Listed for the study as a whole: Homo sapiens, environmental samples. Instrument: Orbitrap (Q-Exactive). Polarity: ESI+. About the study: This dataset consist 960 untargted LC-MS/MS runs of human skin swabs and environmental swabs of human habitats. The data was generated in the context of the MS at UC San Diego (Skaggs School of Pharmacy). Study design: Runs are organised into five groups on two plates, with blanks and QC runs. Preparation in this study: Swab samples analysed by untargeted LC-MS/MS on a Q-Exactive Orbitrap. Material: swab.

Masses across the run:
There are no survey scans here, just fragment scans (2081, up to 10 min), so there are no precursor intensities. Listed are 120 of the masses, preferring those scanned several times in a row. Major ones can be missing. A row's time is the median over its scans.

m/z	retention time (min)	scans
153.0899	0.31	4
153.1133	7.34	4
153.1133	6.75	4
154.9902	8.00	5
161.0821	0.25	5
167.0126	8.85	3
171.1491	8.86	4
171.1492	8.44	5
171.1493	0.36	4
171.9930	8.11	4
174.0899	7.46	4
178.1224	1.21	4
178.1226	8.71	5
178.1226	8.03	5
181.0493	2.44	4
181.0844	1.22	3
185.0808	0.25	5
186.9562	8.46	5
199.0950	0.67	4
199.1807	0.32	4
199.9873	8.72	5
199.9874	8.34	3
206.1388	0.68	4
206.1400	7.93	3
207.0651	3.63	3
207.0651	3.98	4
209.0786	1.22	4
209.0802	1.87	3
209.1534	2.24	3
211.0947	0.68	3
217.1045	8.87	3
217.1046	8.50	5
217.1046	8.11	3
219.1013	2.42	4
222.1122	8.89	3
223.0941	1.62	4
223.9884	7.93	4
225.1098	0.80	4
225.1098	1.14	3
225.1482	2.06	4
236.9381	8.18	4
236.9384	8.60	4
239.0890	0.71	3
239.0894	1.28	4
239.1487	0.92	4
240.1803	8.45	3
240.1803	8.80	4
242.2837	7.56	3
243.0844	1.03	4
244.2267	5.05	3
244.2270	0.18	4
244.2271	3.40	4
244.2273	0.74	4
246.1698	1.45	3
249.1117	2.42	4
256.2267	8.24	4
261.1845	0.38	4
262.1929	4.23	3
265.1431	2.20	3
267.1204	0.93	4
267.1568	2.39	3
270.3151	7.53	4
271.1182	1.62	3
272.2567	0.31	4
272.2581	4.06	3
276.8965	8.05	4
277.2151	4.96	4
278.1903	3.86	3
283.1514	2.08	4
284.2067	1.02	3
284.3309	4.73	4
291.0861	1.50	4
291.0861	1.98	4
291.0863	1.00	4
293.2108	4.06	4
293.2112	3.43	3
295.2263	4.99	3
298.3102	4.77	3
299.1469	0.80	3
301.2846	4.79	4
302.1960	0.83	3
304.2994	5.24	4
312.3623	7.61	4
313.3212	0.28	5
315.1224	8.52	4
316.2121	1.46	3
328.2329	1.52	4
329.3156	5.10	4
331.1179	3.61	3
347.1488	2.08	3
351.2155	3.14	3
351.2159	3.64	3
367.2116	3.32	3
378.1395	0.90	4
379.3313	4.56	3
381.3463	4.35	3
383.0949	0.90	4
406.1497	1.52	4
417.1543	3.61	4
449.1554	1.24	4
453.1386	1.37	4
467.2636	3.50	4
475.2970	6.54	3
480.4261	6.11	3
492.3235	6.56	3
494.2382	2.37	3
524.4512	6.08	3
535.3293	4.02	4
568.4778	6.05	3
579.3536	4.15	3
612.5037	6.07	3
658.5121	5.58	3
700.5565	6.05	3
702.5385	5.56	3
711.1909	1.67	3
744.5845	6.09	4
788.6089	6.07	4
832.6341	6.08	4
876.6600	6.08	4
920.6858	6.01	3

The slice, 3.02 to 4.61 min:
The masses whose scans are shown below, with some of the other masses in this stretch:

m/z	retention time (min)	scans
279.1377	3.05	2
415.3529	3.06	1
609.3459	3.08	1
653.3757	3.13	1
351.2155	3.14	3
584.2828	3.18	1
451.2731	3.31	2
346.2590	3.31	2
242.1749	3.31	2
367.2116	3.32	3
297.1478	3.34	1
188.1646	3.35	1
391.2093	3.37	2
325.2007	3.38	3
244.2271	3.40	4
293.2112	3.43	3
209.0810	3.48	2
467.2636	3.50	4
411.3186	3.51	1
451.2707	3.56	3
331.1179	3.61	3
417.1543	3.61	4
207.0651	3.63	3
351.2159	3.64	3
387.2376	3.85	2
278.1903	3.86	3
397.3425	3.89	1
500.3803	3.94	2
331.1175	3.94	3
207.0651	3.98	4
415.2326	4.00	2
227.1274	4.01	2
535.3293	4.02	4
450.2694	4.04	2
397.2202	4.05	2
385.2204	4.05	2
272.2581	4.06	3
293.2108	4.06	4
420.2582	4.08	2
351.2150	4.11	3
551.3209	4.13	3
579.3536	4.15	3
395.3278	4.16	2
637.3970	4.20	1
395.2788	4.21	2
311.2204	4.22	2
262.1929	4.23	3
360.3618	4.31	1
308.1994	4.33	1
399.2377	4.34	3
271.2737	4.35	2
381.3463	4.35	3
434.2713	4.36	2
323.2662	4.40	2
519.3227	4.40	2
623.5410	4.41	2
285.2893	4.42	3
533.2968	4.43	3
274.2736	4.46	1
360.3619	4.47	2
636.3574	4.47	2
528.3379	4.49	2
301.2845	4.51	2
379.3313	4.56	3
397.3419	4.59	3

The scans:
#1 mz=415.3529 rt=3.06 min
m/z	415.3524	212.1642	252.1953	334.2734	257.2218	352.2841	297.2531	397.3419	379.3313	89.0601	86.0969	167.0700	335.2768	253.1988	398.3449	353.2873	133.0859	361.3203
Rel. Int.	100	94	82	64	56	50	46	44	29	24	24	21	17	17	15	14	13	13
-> Ion formula probably C23H47N2O4+. (p = 0.63).
Fragment ions: 415.3524 precursor | 397.3419 C23H45N2O3+ (H2O lost) | 379.3313 C23H43N2O2+ (2 H2O lost) | 352.2841 C21H38NO3+ | 334.2734 C21H36NO2+ | 297.2531 C17H33N2O2+ | 257.2218 C14H29N2O2+ | 212.1642 C12H22NO2+ | 167.0700 C9H11O3+ | 86.0969 C5H12N+

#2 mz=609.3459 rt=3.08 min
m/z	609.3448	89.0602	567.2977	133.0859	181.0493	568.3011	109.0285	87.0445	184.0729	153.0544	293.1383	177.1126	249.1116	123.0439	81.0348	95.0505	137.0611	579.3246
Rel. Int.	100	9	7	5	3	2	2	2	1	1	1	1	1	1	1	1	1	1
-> [M+Na]+ of C27H54O13; best candidate, uncertain: C=CCOCCOCCOCCOCCOCCOCCOCCOCCOCCOCCOCCOCCO. (p = 0.50). Likely class: Organooxygen compounds. This ion alone may not settle the call.
Fragment ions: 609.3448 precursor | 567.2977 C24H48NaO13+ (C3H6 lost) | 293.1383 C16H21O5+ | 249.1116 C14H17O4+ | 181.0493 C9H9O4+ | 177.1126 C8H17O4+ | 153.0544 C8H9O3+ | 133.0859 C6H13O3+ | 123.0439 C7H7O2+ | 109.0285 C6H5O2+ | 89.0602 C4H9O2+ | 87.0445 C4H7O2+

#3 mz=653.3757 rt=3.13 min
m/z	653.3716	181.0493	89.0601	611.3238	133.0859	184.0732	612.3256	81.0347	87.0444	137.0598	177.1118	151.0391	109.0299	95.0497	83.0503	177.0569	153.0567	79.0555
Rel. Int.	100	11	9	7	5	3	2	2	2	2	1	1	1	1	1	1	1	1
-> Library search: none. No formula scored well. By mass alone: 137.0598 C8H9O2+, 133.0859 C6H13O3+, 89.0601 C4H9O2+, 87.0444 C4H7O2+.

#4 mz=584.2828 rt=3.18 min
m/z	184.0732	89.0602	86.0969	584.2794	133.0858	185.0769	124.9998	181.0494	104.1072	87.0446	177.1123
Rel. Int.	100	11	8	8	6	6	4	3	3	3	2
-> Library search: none. No formula scored well. By mass alone: 133.0858 C6H13O3+, 89.0602 C4H9O2+, 86.0969 C5H12N+.

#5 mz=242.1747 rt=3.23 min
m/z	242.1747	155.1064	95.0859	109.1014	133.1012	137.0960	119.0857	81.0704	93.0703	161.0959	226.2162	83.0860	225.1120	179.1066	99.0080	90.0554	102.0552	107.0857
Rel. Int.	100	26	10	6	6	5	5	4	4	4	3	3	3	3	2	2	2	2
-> Composition C13H24NO3+; not identified further. (p = 0.99).
Fragment ions: 242.1747 precursor | 179.1066 C11H15O2+ | 161.0959 C11H13O+ | 155.1064 C9H15O2+ (C4H9NO lost) | 137.0960 C9H13O+ | 133.1012 C10H13+ | 119.0857 C9H11+ | 109.1014 C8H13+ | 107.0857 C8H11+ | 102.0552 C4H8NO2+ | 99.0080 C4H3O3+ | 95.0859 C7H11+ | 93.0703 C7H9+ | 90.0554 C3H8NO2+ | 83.0860 C6H11+ | 81.0704 C6H9+

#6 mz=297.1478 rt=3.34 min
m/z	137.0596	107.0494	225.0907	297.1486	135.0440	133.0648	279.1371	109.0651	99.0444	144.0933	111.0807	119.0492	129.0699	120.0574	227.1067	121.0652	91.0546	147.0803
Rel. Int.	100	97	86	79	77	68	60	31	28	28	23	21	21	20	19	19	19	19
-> C19H21O3+; most likely C19H20O3 as [M+H]+. No structure assigned. A better scan would help confirm this. (p = 0.77).
Fragment ions: 297.1486 precursor | 227.1067 C15H15O2+ (C4H6O lost) | 225.0907 C15H13O2+ (C4H8O lost) | 147.0803 C10H11O+ | 144.0933 C11H12+• | 137.0596 C8H9O2+ | 135.0440 C8H7O2+ | 133.0648 C9H9O+ | 129.0699 C10H9+ | 121.0652 C8H9O+ | 120.0574 C8H8O+• | 119.0492 C8H7O+ | 111.0807 C7H11O+ | 109.0651 C7H9O+ | 107.0494 C7H7O+ | 99.0444 C5H7O2+ | 91.0546 C7H7+
Possible structures for C19H20O3 [M+H]+ (probability): 17% Platyphyllenone, O=C(C=CCCc1ccc(O)cc1)CCc1ccc(O)cc1 | 83% something else

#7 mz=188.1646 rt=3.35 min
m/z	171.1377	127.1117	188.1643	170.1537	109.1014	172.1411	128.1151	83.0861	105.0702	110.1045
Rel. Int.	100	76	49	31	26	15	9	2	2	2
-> C10H22NO2+; most likely C10H21NO2 as [M+H]+. No structure assigned. (p = 0.76). Likely class: Organonitrogen compounds.
Fragment ions: 188.1643 precursor | 171.1377 C10H19O2+ (NH3 lost) | 170.1537 C10H20NO+ (H2O lost) | 127.1117 C8H15O+ (C2H7NO lost) | 109.1014 C8H13+
Possible structures for C10H21NO2 [M+H]+ (probability): 35% NAE 8:0, CCCCCCCC(=O)NCCO | 4% 2-aminoethyl octanoate, CCCCCCCC(=O)OCCN (in silico) | 61% something else

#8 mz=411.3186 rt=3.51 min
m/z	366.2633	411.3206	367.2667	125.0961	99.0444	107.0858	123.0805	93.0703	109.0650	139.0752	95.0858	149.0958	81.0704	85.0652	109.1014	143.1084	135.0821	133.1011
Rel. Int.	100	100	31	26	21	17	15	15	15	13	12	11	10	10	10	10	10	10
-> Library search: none. No formula scored well. By mass alone: 149.0958 C10H13O+, 133.1011 C10H13+, 125.0961 C8H13O+, 123.0805 C8H11O+, 109.1014 C8H13+, 109.0650 C7H9O+, 107.0858 C8H11+, 99.0444 C5H7O2+, 95.0858 C7H11+, 93.0703 C7H9+, 85.0652 C5H9O+, 81.0704 C6H9+.

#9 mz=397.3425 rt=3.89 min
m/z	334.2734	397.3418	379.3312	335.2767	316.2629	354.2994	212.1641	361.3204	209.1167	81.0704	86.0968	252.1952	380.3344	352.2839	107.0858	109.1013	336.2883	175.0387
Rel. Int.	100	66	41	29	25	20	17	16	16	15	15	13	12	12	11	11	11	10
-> Ion formula probably C23H45N2O3+. (p = 0.50).
Fragment ions: 397.3418 precursor | 379.3312 C23H43N2O2+ (H2O lost) | 352.2839 C21H38NO3+ (C2H7N lost) | 334.2734 C21H36NO2+ | 316.2629 C21H34NO+ | 252.1952 C15H26NO2+ | 212.1641 C12H22NO2+ | 209.1167 C12H17O3+ | 109.1013 C8H13+ | 107.0858 C8H11+ | 86.0968 C5H12N+ | 81.0704 C6H9+

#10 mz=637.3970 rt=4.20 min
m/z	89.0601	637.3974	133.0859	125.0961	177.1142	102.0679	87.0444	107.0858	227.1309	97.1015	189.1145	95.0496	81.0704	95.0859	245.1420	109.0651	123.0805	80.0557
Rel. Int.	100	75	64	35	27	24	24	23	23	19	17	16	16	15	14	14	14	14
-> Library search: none. No formula scored well. By mass alone: 133.0859 C6H13O3+, 125.0961 C8H13O+, 123.0805 C8H11O+, 109.0651 C7H9O+, 107.0858 C8H11+, 97.1015 C7H13+, 95.0859 C7H11+, 95.0496 C6H7O+, 89.0601 C4H9O2+, 87.0444 C4H7O2+, 81.0704 C6H9+.

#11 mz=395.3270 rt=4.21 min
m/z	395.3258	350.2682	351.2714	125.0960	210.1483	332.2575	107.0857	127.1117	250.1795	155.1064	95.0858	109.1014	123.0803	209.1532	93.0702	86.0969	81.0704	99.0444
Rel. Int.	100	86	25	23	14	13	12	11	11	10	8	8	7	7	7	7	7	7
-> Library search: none. Tentative formulas, best first: C23H43N2O3+, score 0.37. By mass alone: 155.1064 C9H15O2+, 127.1117 C8H15O+, 125.0960 C8H13O+, 123.0803 C8H11O+, 109.1014 C8H13+, 107.0857 C8H11+, 99.0444 C5H7O2+, 95.0858 C7H11+, 93.0702 C7H9+, 86.0969 C5H12N+, 81.0704 C6H9+.

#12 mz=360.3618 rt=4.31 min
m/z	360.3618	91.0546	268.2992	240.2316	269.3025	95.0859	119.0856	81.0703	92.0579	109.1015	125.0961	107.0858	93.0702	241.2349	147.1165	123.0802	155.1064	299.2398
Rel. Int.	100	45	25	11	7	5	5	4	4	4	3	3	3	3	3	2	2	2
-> Composition C25H46N+; not identified further. (p = 0.99). Likely class: Benzene and substituted derivatives.
Fragment ions: 360.3618 precursor | 268.2992 C18H38N+ (C7H8 lost) | 147.1165 C11H15+ | 119.0856 C9H11+ | 109.1015 C8H13+ | 107.0858 C8H11+ | 95.0859 C7H11+ | 93.0702 C7H9+ | 91.0546 C7H7+ | 81.0703 C6H9+

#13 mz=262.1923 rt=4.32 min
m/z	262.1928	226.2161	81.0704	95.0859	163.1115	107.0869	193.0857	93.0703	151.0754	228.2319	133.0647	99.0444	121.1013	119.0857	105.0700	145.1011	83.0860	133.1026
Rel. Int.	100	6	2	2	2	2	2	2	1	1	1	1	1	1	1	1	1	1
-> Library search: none. No formula scored well. Losses from the precursor: HCl to 226.2161. By mass alone: 163.1115 C11H15O+, 145.1011 C11H13+, 121.1013 C9H13+, 119.0857 C9H11+, 105.0700 C8H9+, 95.0859 C7H11+, 93.0703 C7H9+, 83.0860 C6H11+, 81.0704 C6H9+.

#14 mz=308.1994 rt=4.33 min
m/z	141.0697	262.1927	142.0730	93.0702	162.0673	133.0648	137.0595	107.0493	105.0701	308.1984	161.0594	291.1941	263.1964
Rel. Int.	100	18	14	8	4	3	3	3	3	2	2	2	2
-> Ion formula probably C21H26NO+. (p = 0.78). Likely class: Naphthalenes.
Fragment ions: 308.1984 precursor | 141.0697 C11H9+ | 93.0702 C7H9+

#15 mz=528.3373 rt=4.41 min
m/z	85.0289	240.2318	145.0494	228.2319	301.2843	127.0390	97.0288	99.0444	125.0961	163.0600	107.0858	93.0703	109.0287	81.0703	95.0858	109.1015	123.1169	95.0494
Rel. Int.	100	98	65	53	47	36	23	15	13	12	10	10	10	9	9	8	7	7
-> Composition C24H50NO11+; not identified further. (p = 1.00).
Fragment ions: 240.2318 C15H30NO+ | 228.2319 C14H30NO+ | 163.0600 C6H11O5+ | 145.0494 C6H9O4+ | 127.0390 C6H7O3+ | 125.0961 C8H13O+ | 123.1169 C9H15+ | 109.1015 C8H13+ | 109.0287 C6H5O2+ | 107.0858 C8H11+ | 99.0444 C5H7O2+ | 97.0288 C5H5O2+ | 95.0858 C7H11+ | 95.0494 C6H7O+ | 93.0703 C7H9+ | 85.0289 C4H5O2+ | 81.0703 C6H9+

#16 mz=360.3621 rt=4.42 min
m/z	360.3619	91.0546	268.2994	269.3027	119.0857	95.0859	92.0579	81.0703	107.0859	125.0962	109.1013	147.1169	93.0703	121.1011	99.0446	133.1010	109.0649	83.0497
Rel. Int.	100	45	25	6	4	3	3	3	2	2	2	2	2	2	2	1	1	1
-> [M]+ of C25H46N: Cetalkonium, CCCCCCCCCCCCCCCC[N+](C)(C)Cc1ccccc1, or an isomer much like it. (p = 0.90). Likely class: Benzene and substituted derivatives.
Fragment ions: 360.3619 precursor | 268.2994 C18H38N+ (C7H8 lost) | 119.0857 C9H11+ | 109.1013 C8H13+ | 107.0859 C8H11+ | 95.0859 C7H11+ | 91.0546 C7H7+ | 81.0703 C6H9+

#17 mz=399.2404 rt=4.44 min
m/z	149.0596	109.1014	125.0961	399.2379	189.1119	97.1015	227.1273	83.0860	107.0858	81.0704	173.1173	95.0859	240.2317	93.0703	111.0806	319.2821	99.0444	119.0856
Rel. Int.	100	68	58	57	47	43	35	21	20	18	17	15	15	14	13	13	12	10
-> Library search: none. No formula scored well. By mass alone: 173.1173 C9H17O3+, 125.0961 C8H13O+, 119.0856 C9H11+, 111.0806 C7H11O+, 109.1014 C8H13+, 107.0858 C8H11+, 99.0444 C5H7O2+, 97.1015 C7H13+, 95.0859 C7H11+, 93.0703 C7H9+, 83.0860 C6H11+, 81.0704 C6H9+.

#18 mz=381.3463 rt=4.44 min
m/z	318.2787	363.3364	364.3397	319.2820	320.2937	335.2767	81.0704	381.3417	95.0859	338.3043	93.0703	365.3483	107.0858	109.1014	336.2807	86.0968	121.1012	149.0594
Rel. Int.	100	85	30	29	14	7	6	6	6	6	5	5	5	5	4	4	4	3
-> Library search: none. Tentative formulas, best first: C23H45N2O2+, score 0.84. If C23H45N2O2+: assigned ions: 363.3364 C23H43N2O+, 318.2787 C21H36NO+, 109.1014 C8H13+, 107.0858 C8H11+, 95.0859 C7H11+, 93.0703 C7H9+, 81.0704 C6H9+. Losses from the precursor: H2O to 363.3364.

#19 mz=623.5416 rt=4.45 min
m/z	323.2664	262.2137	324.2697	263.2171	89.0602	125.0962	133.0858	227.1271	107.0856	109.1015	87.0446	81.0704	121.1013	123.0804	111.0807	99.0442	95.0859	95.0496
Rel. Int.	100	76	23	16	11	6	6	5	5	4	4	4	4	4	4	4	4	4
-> Ion formula probably C34H72N4NaO4+. (p = 0.51).
Fragment ions: 262.2137 C15H29NNaO+ | 125.0962 C8H13O+ | 109.1015 C8H13+ | 107.0856 C8H11+ | 87.0446 C4H7O2+

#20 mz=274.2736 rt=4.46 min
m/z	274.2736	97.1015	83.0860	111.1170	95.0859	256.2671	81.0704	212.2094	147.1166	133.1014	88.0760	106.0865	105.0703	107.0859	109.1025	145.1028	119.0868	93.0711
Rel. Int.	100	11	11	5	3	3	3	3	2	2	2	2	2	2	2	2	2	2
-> Composition C16H36NO2+; not identified further. (p = 0.92).
Fragment ions: 274.2736 precursor | 111.1170 C8H15+ | 107.0859 C8H11+ | 106.0865 C4H12NO2+ | 97.1015 C7H13+ | 95.0859 C7H11+ | 88.0760 C4H10NO+ | 83.0860 C6H11+ | 81.0704 C6H9+

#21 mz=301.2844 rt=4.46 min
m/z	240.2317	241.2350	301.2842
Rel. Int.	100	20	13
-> Likely lauramidopropyl dimethylamine oxide, CCCCCCCCCCCC(=O)NCCC[N+](C)(C)[O-] or a close isomer (C17H36N2O2, [M+H]+). (p = 0.76). Likely class: Fatty Acyls.
Fragment ions: 301.2842 precursor | 240.2317 C15H30NO+ (C2H7NO lost)

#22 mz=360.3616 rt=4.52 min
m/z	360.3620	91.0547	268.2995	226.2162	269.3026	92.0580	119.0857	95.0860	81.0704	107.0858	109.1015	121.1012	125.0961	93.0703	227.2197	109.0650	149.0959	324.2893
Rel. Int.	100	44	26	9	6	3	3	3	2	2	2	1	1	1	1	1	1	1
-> [M]+ of C25H46N: Cetalkonium, CCCCCCCCCCCCCCCC[N+](C)(C)Cc1ccccc1, or an isomer much like it. (p = 0.90). Likely class: Benzene and substituted derivatives.
Fragment ions: 360.3620 precursor | 268.2995 C18H38N+ (C7H8 lost) | 119.0857 C9H11+ | 107.0858 C8H11+ | 95.0860 C7H11+ | 91.0547 C7H7+ | 81.0704 C6H9+

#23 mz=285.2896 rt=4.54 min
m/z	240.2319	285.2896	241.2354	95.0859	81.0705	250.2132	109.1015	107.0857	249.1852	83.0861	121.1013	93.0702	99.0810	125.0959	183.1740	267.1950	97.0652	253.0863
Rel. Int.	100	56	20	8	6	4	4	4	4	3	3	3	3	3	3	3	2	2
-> Likely N-[3-(Dimethylamino)propyl]dodecanamide, CCCCCCCCCCCC(=O)NCCCN(C)C or a close isomer (C17H36N2O, [M+H]+). (p = 0.85). Likely class: Fatty Acyls.
Fragment ions: 285.2896 precursor | 240.2319 C15H30NO+ (C2H7N lost) | 109.1015 C8H13+ | 95.0859 C7H11+ | 81.0705 C6H9+

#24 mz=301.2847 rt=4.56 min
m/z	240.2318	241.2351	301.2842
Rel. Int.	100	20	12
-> Likely lauramidopropyl dimethylamine oxide, CCCCCCCCCCCC(=O)NCCC[N+](C)(C)[O-] or a close isomer (C17H36N2O2, [M+H]+). (p = 0.76). Likely class: Fatty Acyls.
Fragment ions: 301.2842 precursor | 240.2318 C15H30NO+ (C2H7NO lost)

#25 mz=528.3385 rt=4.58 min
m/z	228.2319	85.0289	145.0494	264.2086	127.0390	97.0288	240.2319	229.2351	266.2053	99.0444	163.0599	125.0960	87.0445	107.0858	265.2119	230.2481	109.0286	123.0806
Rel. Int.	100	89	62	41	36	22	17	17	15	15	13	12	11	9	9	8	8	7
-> Composition C24H50NO11+; not identified further. (p = 1.00).
Fragment ions: 264.2086 C17H28O2+• | 240.2319 C15H30NO+ | 230.2481 C14H32NO+ | 228.2319 C14H30NO+ | 163.0599 C6H11O5+ | 145.0494 C6H9O4+ | 127.0390 C6H7O3+ | 125.0960 C8H13O+ | 123.0806 C8H11O+ | 109.0286 C6H5O2+ | 107.0858 C8H11+ | 99.0444 C5H7O2+ | 97.0288 C5H5O2+ | 87.0445 C4H7O2+ | 85.0289 C4H5O2+

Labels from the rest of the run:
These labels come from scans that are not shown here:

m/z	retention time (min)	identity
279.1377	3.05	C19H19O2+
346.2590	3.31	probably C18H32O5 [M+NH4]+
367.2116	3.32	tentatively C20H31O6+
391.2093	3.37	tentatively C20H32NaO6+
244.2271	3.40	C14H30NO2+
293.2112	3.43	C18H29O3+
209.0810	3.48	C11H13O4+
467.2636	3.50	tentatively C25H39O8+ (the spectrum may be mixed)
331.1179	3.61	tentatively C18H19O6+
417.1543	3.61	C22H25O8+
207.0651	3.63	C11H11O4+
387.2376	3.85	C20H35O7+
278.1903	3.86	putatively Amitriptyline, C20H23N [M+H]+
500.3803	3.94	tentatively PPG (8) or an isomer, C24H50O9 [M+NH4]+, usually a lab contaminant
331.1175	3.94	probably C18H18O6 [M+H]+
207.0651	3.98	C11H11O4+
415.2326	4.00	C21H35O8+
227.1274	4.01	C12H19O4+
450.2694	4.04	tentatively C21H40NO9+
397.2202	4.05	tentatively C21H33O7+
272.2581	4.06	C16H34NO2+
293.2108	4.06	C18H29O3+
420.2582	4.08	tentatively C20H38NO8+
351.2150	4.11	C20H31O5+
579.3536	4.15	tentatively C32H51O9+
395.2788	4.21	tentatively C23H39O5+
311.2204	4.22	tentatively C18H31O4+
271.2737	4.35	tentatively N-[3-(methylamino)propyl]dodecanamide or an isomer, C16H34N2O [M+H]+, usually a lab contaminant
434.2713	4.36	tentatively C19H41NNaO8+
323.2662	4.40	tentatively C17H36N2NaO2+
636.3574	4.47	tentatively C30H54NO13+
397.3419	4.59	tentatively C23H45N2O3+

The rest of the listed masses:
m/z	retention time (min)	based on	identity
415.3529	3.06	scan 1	tentatively C23H47N2O4+
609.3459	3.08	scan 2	tentatively C=CCOCCOCCOCCOCCOCCOCCOCCOCCOCCOCCOCCOCCO, C27H54O13 [M+Na]+, usually a lab contaminant
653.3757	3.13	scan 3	no label
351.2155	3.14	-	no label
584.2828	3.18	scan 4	no label
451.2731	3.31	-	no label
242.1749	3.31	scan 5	C13H24NO3+
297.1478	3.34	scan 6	probably C19H20O3 [M+H]+
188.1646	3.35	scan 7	probably C10H21NO2 [M+H]+
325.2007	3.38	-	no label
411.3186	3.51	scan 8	no label
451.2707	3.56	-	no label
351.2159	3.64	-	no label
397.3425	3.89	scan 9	tentatively C23H45N2O3+
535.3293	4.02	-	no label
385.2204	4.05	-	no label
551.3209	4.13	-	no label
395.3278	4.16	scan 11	no label
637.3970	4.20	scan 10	no label
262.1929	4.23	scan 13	no label
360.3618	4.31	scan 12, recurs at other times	C25H46N+ (perhaps background, or a peak's tail)
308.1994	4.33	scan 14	tentatively C21H26NO+
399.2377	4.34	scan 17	no label
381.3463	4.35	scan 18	no label
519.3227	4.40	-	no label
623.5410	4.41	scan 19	tentatively C34H72N4NaO4+
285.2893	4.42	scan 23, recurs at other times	likely N-[3-(Dimethylamino)propyl]dodecanamide or an isomer, C17H36N2O [M+H]+, usually a lab contaminant (perhaps background, or a peak's tail)
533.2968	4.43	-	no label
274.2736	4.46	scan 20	C16H36NO2+
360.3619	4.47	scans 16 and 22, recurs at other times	Cetalkonium or an isomer, C25H46N [M]+, usually a lab contaminant (perhaps background, or a peak's tail)
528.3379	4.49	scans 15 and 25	C24H50NO11+
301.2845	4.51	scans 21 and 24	likely lauramidopropyl dimethylamine oxide or an isomer, C17H36N2O2 [M+H]+, usually a lab contaminant
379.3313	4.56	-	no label